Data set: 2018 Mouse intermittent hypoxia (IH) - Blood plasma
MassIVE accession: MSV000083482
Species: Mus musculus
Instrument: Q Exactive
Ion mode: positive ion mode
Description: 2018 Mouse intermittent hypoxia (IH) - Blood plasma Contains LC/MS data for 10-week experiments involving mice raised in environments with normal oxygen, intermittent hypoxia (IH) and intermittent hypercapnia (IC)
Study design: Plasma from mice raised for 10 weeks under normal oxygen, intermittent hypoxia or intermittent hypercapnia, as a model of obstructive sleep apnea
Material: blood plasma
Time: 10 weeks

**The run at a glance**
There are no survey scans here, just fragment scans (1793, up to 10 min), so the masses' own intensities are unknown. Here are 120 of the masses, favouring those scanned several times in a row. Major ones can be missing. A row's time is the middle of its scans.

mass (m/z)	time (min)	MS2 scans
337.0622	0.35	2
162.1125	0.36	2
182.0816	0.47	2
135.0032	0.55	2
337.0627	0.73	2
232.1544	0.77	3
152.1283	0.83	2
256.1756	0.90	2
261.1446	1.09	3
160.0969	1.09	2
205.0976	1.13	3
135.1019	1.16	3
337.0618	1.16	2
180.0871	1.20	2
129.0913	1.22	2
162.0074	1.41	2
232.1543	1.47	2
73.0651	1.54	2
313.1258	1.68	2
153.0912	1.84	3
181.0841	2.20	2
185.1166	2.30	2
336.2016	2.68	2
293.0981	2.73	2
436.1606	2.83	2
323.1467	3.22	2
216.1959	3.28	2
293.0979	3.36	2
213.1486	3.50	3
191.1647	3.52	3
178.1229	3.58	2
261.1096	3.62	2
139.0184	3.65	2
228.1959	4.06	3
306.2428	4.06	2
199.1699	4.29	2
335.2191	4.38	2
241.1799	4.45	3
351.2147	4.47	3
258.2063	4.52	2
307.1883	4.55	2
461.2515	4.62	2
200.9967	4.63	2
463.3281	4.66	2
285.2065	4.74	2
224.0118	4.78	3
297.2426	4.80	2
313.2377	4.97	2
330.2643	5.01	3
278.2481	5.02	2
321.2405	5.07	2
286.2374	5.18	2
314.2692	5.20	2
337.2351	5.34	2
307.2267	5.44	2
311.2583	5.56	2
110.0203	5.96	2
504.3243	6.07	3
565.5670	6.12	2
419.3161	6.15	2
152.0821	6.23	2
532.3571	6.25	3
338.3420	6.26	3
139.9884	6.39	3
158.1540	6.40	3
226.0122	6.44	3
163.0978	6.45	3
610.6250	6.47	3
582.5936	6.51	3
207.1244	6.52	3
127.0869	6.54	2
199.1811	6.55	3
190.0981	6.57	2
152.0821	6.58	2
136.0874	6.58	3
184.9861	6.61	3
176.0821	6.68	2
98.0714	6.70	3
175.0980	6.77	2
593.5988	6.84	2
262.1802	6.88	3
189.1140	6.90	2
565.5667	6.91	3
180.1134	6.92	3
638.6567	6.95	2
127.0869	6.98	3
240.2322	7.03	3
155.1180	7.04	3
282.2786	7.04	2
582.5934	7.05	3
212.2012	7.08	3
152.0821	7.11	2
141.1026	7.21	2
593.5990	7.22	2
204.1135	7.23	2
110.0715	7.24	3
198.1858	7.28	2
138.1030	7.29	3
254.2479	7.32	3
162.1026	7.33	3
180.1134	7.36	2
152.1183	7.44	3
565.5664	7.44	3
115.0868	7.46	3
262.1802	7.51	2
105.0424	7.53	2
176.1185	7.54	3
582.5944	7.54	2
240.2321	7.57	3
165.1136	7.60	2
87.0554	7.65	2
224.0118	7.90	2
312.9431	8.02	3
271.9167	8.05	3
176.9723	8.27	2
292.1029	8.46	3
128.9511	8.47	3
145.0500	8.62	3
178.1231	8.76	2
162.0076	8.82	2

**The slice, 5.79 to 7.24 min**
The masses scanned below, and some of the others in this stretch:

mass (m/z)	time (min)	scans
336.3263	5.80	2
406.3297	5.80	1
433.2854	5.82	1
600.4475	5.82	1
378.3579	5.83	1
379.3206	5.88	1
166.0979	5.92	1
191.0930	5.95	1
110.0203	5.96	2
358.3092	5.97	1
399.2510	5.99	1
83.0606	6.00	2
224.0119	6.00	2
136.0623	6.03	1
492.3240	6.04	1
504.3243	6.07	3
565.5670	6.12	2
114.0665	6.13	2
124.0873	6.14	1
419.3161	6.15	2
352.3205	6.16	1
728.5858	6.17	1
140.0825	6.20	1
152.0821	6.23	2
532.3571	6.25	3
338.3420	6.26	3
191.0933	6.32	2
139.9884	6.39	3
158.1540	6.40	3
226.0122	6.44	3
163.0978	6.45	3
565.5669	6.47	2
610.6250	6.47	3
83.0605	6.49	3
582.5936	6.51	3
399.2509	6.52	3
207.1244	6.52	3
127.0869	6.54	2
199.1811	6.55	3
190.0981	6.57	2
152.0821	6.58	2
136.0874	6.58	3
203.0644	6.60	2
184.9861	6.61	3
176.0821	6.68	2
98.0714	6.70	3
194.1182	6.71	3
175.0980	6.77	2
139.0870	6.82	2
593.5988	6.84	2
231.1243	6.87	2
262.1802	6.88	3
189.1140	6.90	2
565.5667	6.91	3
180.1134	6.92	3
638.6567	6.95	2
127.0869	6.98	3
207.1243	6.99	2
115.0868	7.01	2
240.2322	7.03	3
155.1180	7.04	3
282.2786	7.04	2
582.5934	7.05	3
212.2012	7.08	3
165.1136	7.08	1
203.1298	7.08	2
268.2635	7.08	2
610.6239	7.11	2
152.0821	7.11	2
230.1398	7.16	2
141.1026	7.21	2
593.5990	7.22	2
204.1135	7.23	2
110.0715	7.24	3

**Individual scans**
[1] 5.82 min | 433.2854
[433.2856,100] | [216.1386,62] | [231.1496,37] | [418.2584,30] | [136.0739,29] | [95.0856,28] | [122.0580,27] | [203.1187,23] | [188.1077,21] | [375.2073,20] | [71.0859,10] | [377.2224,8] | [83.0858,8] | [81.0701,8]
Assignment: Best ion formula, uncertain: C28H37N2O2+.
Fragment ions: 71.0859: C5H11+ | 81.0701: C6H9+ | 83.0858: C6H11+ | 95.0856: C7H11+ | 188.1077: C12H14NO+ | 203.1187: C12H15N2O+ | 216.1386: C14H18NO+ | 231.1496: C14H19N2O+ | 375.2073: C24H27N2O2+ loss of C4H10 | 377.2224: C24H29N2O2+ loss of C4H8 | 433.2856: C28H37N2O2+ (precursor)
Ranked candidates for C28H36N2O2 [M+H]+: CCOc1ccc2c(c1)C(C)=CC(C)(C)N2c1cc(OCC)cc2c1NC(C)(C)C=C2C: 0.38 | CN(C(=O)c1ccccc1)C1CCCCC1C1CCCCC1N(C)C(=O)c1ccccc1: 0.05 | not listed: 0.57

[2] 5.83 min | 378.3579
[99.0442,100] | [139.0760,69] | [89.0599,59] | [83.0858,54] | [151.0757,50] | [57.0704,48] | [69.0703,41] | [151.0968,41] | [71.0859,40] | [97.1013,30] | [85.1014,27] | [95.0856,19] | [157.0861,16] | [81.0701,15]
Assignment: Ion C21H48NO4+, likely [M+NH4]+ of C21H44O4; structure open.
Fragment ions: 57.0704: C4H9+ | 69.0703: C5H9+ | 71.0859: C5H11+ | 81.0701: C6H9+ | 83.0858: C6H11+ | 85.1014: C6H13+ | 95.0856: C7H11+ | 97.1013: C7H13+ | 99.0442: C5H7O2+ | 151.0968: C6H15O4+

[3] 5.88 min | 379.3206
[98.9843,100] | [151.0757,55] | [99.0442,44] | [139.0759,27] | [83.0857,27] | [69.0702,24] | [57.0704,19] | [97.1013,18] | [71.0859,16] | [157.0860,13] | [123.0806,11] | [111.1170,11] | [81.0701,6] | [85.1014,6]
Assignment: The ion is C24H43O3+.
Fragment ions: 57.0704: C4H9+ | 69.0702: C5H9+ | 71.0859: C5H11+ | 81.0701: C6H9+ | 83.0857: C6H11+ | 85.1014: C6H13+ | 97.1013: C7H13+ | 99.0442: C5H7O2+ | 111.1170: C8H15+ | 123.0806: C8H11O+ | 139.0759: C8H11O2+ | 151.0757: C9H11O2+ | 157.0860: C8H13O3+

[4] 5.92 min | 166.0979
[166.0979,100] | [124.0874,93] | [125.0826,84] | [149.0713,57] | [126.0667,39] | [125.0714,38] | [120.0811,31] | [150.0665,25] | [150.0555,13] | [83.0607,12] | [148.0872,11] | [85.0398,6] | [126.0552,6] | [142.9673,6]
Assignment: The ion is C8H12N3O+.
Fragment ions: 83.0607: C4H7N2+ loss of C4H5NO | 85.0398: C3H5N2O+ loss of C5H7N | 124.0874: C6H10N3+ loss of C2H2O | 125.0714: C6H9N2O+ loss of C2H3N | 126.0667: C5H8N3O+ loss of C3H4 | 148.0872: C8H10N3+ loss of H2O | 149.0713: C8H9N2O+ loss of NH3 | 150.0665: C7H8N3O+ loss of CH4 | 166.0979: C8H12N3O+ (precursor)

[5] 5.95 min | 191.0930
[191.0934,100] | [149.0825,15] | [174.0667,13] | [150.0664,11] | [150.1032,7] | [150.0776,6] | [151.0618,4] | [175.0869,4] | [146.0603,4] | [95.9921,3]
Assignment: Best ion formula, uncertain: C9H11N4O+.
Fragment ions: 149.0825: C7H9N4+ loss of C2H2O | 150.0664: C7H8N3O+ loss of C2H3N | 151.0618: C6H7N4O+ loss of C3H4 | 174.0667: C9H8N3O+ loss of NH3 | 191.0934: C9H11N4O+ (precursor)

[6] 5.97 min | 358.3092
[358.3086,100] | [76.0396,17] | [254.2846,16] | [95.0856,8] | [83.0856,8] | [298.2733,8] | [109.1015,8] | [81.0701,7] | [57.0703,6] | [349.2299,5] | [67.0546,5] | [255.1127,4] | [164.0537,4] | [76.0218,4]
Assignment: Best ion formula, uncertain: C22H41NNaO+. Another ion of the same compound would help confirm this.
Fragment ions: 57.0703: C4H9+ | 67.0546: C5H7+ | 81.0701: C6H9+ | 83.0856: C6H11+ | 95.0856: C7H11+ | 109.1015: C8H13+ | 254.2846: C17H36N+ | 358.3086: C22H41NNaO+ (precursor)

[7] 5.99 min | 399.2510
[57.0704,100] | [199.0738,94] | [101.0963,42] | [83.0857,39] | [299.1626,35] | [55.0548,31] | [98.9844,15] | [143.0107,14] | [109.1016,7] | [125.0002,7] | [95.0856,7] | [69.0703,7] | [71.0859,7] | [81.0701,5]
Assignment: [M+H]+ of C18H39O7P: Tri(butoxyethyl)phosphate, CCCCOCCOP(=O)(OCCOCCCC)OCCOCCCC.
Fragment ions: 55.0548: C4H7+ | 57.0704: C4H9+ (*CCCC) | 69.0703: C5H9+ | 71.0859: C5H11+ | 81.0701: C6H9+ | 83.0857: C6H11+ | 95.0856: C7H11+ | 98.9844: H4O4P+ | 101.0963: C6H13O+ (*CCOCCCC) | 109.1016: C8H13+ | 125.0002: C2H6O4P+ | 143.0107: C2H8O5P+ | 199.0738: C6H16O5P+ | 299.1626: C12H28O6P+ (*OP(=O)(OCCOCCCC)OCCOCCCC)
Ranked candidates for C18H39O7P [M+H]+: Tri(butoxyethyl)phosphate, CCCCOCCOP(=O)(OCCOCCCC)OCCOCCCC: 0.95 | not listed: 0.05

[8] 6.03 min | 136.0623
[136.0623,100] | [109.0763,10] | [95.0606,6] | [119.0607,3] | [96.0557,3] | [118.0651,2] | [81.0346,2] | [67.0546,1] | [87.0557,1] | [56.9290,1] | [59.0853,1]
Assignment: Best ion formula, uncertain: C5H6N5+. This spectrum alone may not be enough to confirm it.

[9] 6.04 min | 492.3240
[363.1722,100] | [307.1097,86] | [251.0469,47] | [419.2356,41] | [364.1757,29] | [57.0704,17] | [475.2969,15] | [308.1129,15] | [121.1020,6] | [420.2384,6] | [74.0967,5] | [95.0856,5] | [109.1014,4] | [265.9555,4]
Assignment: [M+NH4]+ of C28H43O4P; best candidate, uncertain: bis(2,4-ditert-butylphenyl) hydrogen phosphate, CC(C)(C)c1ccc(OP(=O)(O)Oc2ccc(C(C)(C)C)cc2C(C)(C)C)c(C(C)(C)C)c1. Class: Organic phosphoric acids and derivatives.
Fragment ions: 57.0704: C4H9+ | 95.0856: C7H11+ | 109.1014: C8H13+ | 121.1020: C9H13+ | 251.0469: C12H12O4P+ | 307.1097: C16H20O4P+ | 363.1722: C20H28O4P+ | 419.2356: C24H36O4P+ loss of C4H11N | 475.2969: C28H44O4P+ loss of NH3
Ranked candidates for C28H43O4P [M+NH4]+: bis(2,4-ditert-butylphenyl) hydrogen phosphate, CC(C)(C)c1ccc(OP(=O)(O)Oc2ccc(C(C)(C)C)cc2C(C)(C)C)c(C(C)(C)C)c1: 0.63 | bis(2,6-ditert-butylphenyl) hydrogen phosphate, CC(C)(C)c1cccc(C(C)(C)C)c1OP(=O)(O)Oc1c(C(C)(C)C)cccc1C(C)(C)C: 0.04 | bis(3,5-ditert-butylphenyl) hydrogen phosphate, CC(C)(C)c1cc(OP(=O)(O)Oc2cc(C(C)(C)C)cc(C(C)(C)C)c2)cc(C(C)(C)C)c1: 0.03 | not listed: 0.30

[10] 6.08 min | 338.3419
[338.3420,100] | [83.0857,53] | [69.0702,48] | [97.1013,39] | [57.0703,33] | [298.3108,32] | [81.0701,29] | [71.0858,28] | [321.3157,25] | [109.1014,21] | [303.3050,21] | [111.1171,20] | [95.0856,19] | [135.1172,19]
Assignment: Tentative: FA 22:1 amide (C22H43NO, [M+H]+).
Fragment ions: 57.0703: C4H9+ | 69.0702: C5H9+ | 71.0858: C5H11+ | 81.0701: C6H9+ | 83.0857: C6H11+ | 95.0856: C7H11+ | 97.1013: C7H13+ | 109.1014: C8H13+ | 111.1171: C8H15+ | 135.1172: C10H15+ | 303.3050: C22H39+ loss of H2O + NH3 | 321.3157: C22H41O+ loss of NH3 | 338.3420: C22H44NO+ (precursor)

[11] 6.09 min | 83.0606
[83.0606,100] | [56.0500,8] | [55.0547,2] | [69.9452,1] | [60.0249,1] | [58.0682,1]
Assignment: Ion C4H7N2+, likely [M+H]+ of C4H6N2; structure open.
Fragment ions: 56.0500: C3H6N+ loss of HCN | 83.0606: C4H7N2+ (precursor)
Ranked candidates for C4H6N2 [M+H]+: Fomepizole, Cc1cn[nH]c1: 0.18 | 1-Methylimidazole, Cn1ccnc1: 0.09 | 4-methylimidazole, Cc1cnc[nH]1: 0.07 | not listed: 0.66

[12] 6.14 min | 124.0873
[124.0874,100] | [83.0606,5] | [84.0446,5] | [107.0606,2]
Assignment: The ion is C6H10N3+.
Fragment ions: 83.0606: C4H7N2+ loss of C2H3N | 107.0606: C6H7N2+ loss of NH3 | 124.0874: C6H10N3+ (precursor)

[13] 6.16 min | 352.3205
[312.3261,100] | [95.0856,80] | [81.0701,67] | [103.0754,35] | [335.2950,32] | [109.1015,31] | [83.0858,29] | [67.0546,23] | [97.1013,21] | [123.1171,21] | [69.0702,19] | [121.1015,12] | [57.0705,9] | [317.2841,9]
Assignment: The ion is C22H42NO2+.
Fragment ions: 57.0705: C4H9+ | 67.0546: C5H7+ | 69.0702: C5H9+ | 81.0701: C6H9+ | 83.0858: C6H11+ | 95.0856: C7H11+ | 97.1013: C7H13+ | 103.0754: C5H11O2+ | 109.1015: C8H13+ | 121.1015: C9H13+ | 123.1171: C9H15+ | 317.2841: C22H37O+ loss of H2O + NH3 | 335.2950: C22H39O2+ loss of NH3

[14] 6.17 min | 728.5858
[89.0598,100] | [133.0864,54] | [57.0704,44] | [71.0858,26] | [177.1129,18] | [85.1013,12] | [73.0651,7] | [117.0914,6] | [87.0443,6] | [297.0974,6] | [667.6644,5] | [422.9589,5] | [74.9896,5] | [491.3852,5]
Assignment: [M+NH4]+ of C38H78O11; a weak lead is CCCCCCCCCCCCCCCCCCOCCOCCOCCOCCOCCOCCOCCOCCOCCOCCO or something close to it. Class: Organooxygen compounds.
Fragment ions: 57.0704: C4H9+ | 71.0858: C5H11+ | 73.0651: C4H9O+ | 85.1013: C6H13+ | 87.0443: C4H7O2+ | 117.0914: C6H13O2+

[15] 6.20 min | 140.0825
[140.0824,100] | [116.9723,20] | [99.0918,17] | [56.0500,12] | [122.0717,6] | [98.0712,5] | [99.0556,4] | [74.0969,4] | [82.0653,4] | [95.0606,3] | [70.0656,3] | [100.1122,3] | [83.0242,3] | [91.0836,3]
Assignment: Best ion formula, uncertain: C6H10N3O+.

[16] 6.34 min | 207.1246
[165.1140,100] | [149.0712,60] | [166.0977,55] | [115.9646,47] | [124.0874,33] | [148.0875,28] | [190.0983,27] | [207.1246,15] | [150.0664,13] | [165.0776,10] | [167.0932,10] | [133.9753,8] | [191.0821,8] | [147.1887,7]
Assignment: The ion is C10H15N4O+.
Fragment ions: 124.0874: C6H10N3+ loss of C4H5NO | 148.0875: C8H10N3+ loss of C2H5NO | 149.0712: C8H9N2O+ loss of C2H6N2 | 150.0664: C7H8N3O+ loss of C3H7N | 165.0776: C7H9N4O+ loss of C3H6 | 165.1140: C8H13N4+ loss of C2H2O | 166.0977: C8H12N3O+ loss of C2H3N | 167.0932: C7H11N4O+ loss of C3H4 | 190.0983: C10H12N3O+ loss of NH3 | 207.1246: C10H15N4O+ (precursor)

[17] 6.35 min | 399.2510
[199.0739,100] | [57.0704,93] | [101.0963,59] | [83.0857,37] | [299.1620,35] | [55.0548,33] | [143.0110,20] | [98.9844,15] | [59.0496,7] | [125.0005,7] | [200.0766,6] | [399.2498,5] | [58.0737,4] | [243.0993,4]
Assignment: [M+H]+ of C18H39O7P: Tri(butoxyethyl)phosphate, CCCCOCCOP(=O)(OCCOCCCC)OCCOCCCC. Class: Organic phosphoric acids and derivatives.
Fragment ions: 55.0548: C4H7+ | 57.0704: C4H9+ (*CCCC) | 59.0496: C3H7O+ | 83.0857: C6H11+ | 98.9844: H4O4P+ | 101.0963: C6H13O+ (*CCOCCCC) | 125.0005: C2H6O4P+ | 143.0110: C2H8O5P+ | 199.0739: C6H16O5P+ | 243.0993: C8H20O6P+ | 299.1620: C12H28O6P+ (*OP(=O)(OCCOCCCC)OCCOCCCC) | 399.2498: C18H40O7P+ (precursor)
Ranked candidates for C18H39O7P [M+H]+: Tri(butoxyethyl)phosphate, CCCCOCCOP(=O)(OCCOCCCC)OCCOCCCC: 0.97 | not listed: 0.03

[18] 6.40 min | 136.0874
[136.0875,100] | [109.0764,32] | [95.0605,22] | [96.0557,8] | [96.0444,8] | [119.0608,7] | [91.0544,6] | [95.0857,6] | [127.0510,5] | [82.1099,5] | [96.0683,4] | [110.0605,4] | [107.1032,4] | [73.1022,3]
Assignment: Best ion formula, uncertain: C7H10N3+. A better scan would help confirm this.
Fragment ions: 95.0605: C5H7N2+ loss of C2H3N | 96.0557: C4H6N3+ loss of C3H4 | 109.0764: C6H9N2+ loss of HCN | 119.0608: C7H7N2+ loss of NH3 | 136.0875: C7H10N3+ (precursor)

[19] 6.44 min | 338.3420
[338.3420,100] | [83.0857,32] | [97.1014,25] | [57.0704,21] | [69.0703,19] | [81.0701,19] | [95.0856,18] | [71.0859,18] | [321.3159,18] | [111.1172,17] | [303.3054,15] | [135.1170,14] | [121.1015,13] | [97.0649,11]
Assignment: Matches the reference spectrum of FA 22:1 amide: C22H43NO, ion [M+H]+. Double-bond position and branching are not determined.
Fragment ions: 57.0704: C4H9+ | 69.0703: C5H9+ | 71.0859: C5H11+ | 81.0701: C6H9+ | 83.0857: C6H11+ | 95.0856: C7H11+ | 97.0649: C6H9O+ | 97.1014: C7H13+ | 111.1172: C8H15+ | 121.1015: C9H13+ | 135.1170: C10H15+ | 303.3054: C22H39+ loss of H2O + NH3 | 321.3159: C22H41O+ loss of NH3 | 338.3420: C22H44NO+ (precursor)

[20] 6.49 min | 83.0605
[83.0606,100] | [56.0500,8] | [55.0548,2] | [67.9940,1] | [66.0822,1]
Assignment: Ion C4H7N2+, likely [M+H]+ of C4H6N2; structure open.
Fragment ions: 56.0500: C3H6N+ loss of HCN | 83.0606: C4H7N2+ (precursor)
Ranked candidates for C4H6N2 [M+H]+: Fomepizole, Cc1cn[nH]c1: 0.21 | 1-Methylimidazole, Cn1ccnc1: 0.10 | 2-Methylimidazole, Cc1ncc[nH]1: 0.09 | not listed: 0.60

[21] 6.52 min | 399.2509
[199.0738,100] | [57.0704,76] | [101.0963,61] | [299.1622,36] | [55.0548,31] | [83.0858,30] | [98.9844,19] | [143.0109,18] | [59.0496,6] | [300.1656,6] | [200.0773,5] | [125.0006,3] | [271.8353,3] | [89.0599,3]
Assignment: [M+H]+ of C18H39O7P: Tri(butoxyethyl)phosphate, CCCCOCCOP(=O)(OCCOCCCC)OCCOCCCC.
Fragment ions: 55.0548: C4H7+ | 57.0704: C4H9+ (*CCCC) | 59.0496: C3H7O+ | 83.0858: C6H11+ | 98.9844: H4O4P+ | 101.0963: C6H13O+ (*CCOCCCC) | 143.0109: C2H8O5P+ | 199.0738: C6H16O5P+ | 299.1622: C12H28O6P+ (*OP(=O)(OCCOCCCC)OCCOCCCC)
Ranked candidates for C18H39O7P [M+H]+: Tri(butoxyethyl)phosphate, CCCCOCCOP(=O)(OCCOCCCC)OCCOCCCC: 0.97 | not listed: 0.03

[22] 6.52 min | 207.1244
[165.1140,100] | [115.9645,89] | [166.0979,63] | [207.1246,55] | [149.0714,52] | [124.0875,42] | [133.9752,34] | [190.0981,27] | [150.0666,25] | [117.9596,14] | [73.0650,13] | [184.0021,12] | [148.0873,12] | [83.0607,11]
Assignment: The ion is C10H15N4O+.
Fragment ions: 73.0650: C4H9O+ | 83.0607: C4H7N2+ | 124.0875: C6H10N3+ loss of C4H5NO | 148.0873: C8H10N3+ loss of C2H5NO | 149.0714: C8H9N2O+ loss of C2H6N2 | 150.0666: C7H8N3O+ loss of C3H7N | 165.1140: C8H13N4+ loss of C2H2O | 166.0979: C8H12N3O+ loss of C2H3N | 190.0981: C10H12N3O+ loss of NH3 | 207.1246: C10H15N4O+ (precursor)

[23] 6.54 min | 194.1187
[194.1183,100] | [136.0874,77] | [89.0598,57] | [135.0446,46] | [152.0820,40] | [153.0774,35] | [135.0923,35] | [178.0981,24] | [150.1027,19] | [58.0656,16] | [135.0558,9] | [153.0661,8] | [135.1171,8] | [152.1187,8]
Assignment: Best ion formula, uncertain: C11H16NO2+. A better scan would help confirm this.

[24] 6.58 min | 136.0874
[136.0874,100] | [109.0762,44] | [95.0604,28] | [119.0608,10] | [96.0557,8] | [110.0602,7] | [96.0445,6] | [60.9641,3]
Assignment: The ion is C7H10N3+.
Fragment ions: 95.0604: C5H7N2+ loss of C2H3N | 96.0557: C4H6N3+ loss of C3H4 | 109.0762: C6H9N2+ loss of HCN | 119.0608: C7H7N2+ loss of NH3 | 136.0874: C7H10N3+ (precursor)

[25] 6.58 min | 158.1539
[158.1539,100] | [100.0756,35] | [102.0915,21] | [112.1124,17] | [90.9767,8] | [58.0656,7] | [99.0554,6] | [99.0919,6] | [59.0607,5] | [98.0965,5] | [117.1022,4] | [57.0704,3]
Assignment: Ion C9H20NO+, likely [M+H]+ of C9H19NO; structure open.
Fragment ions: 57.0704: C4H9+ | 58.0656: C3H8N+ | 98.0965: C6H12N+ loss of C3H8O | 100.0756: C5H10NO+ loss of C4H10 | 102.0915: C5H12NO+ loss of C4H8 | 112.1124: C7H14N+ loss of C2H6O | 158.1539: C9H20NO+ (precursor)
Ranked candidates for C9H19NO [M+H]+: N-nonan-3-ylidenehydroxylamine, CCCCCCC(CC)=NO: 0.10 | N,N-dibutylformamide, CCCCN(C=O)CCCC: 0.06 | 2,3-dimethyl-2-(2-methylpropyl)-1,3-oxazolidine, CC(C)CC1(C)OCCN1C: 0.03 | not listed: 0.81

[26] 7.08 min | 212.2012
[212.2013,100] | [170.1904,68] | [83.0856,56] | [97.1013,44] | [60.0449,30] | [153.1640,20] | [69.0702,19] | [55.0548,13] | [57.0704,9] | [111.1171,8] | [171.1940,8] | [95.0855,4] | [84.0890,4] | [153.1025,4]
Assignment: The ion is C13H26NO+.
Fragment ions: 55.0548: C4H7+ | 57.0704: C4H9+ | 60.0449: C2H6NO+ | 69.0702: C5H9+ | 83.0856: C6H11+ | 95.0855: C7H11+ | 97.1013: C7H13+ | 111.1171: C8H15+ | 153.1640: C11H21+ loss of C2H5NO | 170.1904: C11H24N+ loss of C2H2O | 212.2013: C13H26NO+ (precursor)

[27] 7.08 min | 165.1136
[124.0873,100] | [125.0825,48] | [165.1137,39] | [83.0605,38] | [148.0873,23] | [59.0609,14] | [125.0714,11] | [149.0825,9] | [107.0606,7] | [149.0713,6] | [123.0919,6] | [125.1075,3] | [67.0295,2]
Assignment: The ion is C8H13N4+.
Fragment ions: 59.0609: C2H7N2+ | 83.0605: C4H7N2+ loss of C4H6N2 | 107.0606: C6H7N2+ loss of C2H6N2 | 123.0919: C7H11N2+ loss of CH2N2 | 124.0873: C6H10N3+ loss of C2H3N | 125.0825: C5H9N4+ loss of C3H4 | 148.0873: C8H10N3+ loss of NH3 | 149.0825: C7H9N4+ loss of CH4 | 165.1137: C8H13N4+ (precursor)

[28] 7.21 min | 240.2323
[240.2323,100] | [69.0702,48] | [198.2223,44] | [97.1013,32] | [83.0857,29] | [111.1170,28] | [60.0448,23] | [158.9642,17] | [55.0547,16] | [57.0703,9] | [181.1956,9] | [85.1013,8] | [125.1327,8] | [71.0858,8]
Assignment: The ion is C15H30NO+.
Fragment ions: 55.0547: C4H7+ | 57.0703: C4H9+ | 60.0448: C2H6NO+ | 69.0702: C5H9+ | 71.0858: C5H11+ | 83.0857: C6H11+ | 85.1013: C6H13+ | 97.1013: C7H13+ | 111.1170: C8H15+ | 125.1327: C9H17+ | 181.1956: C13H25+ loss of C2H5NO | 198.2223: C13H28N+ loss of C2H2O | 240.2323: C15H30NO+ (precursor)

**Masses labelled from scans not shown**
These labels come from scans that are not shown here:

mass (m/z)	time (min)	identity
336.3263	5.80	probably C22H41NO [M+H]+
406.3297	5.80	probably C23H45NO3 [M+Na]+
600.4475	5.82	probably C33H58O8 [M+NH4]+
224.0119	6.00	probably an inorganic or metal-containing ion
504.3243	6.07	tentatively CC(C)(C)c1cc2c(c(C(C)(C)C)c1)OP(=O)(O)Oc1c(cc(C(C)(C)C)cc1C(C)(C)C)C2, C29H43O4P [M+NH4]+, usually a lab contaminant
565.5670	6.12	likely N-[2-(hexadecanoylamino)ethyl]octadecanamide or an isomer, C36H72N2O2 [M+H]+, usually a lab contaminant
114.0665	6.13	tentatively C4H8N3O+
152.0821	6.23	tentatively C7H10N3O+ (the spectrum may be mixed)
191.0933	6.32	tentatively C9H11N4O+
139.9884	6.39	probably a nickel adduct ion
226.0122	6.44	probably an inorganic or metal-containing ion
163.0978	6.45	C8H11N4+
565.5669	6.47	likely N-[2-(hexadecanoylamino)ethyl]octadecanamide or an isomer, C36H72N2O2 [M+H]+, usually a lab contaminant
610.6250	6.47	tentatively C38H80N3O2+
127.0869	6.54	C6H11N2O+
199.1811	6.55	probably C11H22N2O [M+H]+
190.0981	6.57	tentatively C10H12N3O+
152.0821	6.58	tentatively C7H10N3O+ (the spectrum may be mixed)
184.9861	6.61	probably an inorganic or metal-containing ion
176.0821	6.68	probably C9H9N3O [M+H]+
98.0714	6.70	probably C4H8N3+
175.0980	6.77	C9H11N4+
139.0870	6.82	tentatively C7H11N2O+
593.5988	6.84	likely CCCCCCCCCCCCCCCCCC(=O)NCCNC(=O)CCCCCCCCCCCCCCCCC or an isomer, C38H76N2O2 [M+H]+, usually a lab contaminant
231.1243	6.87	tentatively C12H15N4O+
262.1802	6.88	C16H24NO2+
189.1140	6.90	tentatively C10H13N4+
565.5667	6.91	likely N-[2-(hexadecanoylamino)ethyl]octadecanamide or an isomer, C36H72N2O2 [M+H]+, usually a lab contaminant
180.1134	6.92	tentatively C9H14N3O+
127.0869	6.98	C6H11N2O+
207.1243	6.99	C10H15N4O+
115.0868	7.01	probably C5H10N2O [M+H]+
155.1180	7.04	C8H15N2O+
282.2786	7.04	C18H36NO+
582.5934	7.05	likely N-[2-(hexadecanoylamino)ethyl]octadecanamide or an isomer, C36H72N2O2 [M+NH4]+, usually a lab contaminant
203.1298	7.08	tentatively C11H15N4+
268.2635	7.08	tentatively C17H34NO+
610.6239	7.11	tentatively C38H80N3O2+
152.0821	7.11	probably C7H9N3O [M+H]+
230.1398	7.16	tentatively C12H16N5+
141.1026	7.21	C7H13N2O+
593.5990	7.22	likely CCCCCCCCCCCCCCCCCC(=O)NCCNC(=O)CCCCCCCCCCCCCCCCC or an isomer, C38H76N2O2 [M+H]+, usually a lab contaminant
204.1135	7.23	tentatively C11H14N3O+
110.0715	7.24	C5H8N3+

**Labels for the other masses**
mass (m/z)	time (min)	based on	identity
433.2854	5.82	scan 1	tentatively C28H37N2O2+
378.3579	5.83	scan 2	probably C21H44O4 [M+NH4]+
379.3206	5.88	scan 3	C24H43O3+
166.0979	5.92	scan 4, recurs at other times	C8H12N3O+ (perhaps background, or a peak's tail)
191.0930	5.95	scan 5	tentatively C9H11N4O+
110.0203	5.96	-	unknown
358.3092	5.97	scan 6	tentatively C22H41NNaO+
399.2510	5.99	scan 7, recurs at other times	Tri(butoxyethyl)phosphate, C18H39O7P [M+H]+, usually a lab contaminant (perhaps background, or a peak's tail)
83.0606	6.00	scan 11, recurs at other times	probably C4H6N2 [M+H]+ (perhaps background, or a peak's tail)
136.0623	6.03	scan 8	tentatively C5H6N5+
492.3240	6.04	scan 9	tentatively bis(2,4-ditert-butylphenyl) hydrogen phosphate, C28H43O4P [M+NH4]+, usually a lab contaminant
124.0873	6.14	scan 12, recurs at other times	C6H10N3+ (perhaps background, or a peak's tail)
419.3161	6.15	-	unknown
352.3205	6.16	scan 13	C22H42NO2+
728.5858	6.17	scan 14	tentatively CCCCCCCCCCCCCCCCCCOCCOCCOCCOCCOCCOCCOCCOCCOCCOCCO or an isomer, C38H78O11 [M+NH4]+, usually a lab contaminant
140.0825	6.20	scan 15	tentatively C6H10N3O+
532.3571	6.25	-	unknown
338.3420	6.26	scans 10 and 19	putatively FA 22:1 amide, C22H43NO [M+H]+, usually a lab contaminant
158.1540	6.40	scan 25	probably C9H19NO [M+H]+
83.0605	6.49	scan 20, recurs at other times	probably C4H6N2 [M+H]+ (perhaps background, or a peak's tail)
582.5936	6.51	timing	probably [M+NH4]+ of the molecule that gives 565.5669 (likely N-[2-(hexadecanoylamino)ethyl]octadecanamide or an isomer), usually a lab contaminant
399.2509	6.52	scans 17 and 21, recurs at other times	Tri(butoxyethyl)phosphate, C18H39O7P [M+H]+, usually a lab contaminant (perhaps background, or a peak's tail)
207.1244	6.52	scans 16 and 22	C10H15N4O+
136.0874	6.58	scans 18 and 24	tentatively C7H10N3+
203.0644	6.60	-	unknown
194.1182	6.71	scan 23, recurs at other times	tentatively C11H16NO2+ (perhaps background, or a peak's tail)
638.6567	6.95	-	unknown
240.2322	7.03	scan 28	C15H30NO+
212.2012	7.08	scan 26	C13H26NO+
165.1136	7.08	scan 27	C8H13N4+

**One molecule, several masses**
- At 6.47 min, 2 masses probably come from one molecule, likely N-[2-(hexadecanoylamino)ethyl]octadecanamide or an isomer (C36H72N2O2), usually a lab contaminant: 565.5669 [M+H]+ and 582.5936 [M+NH4]+.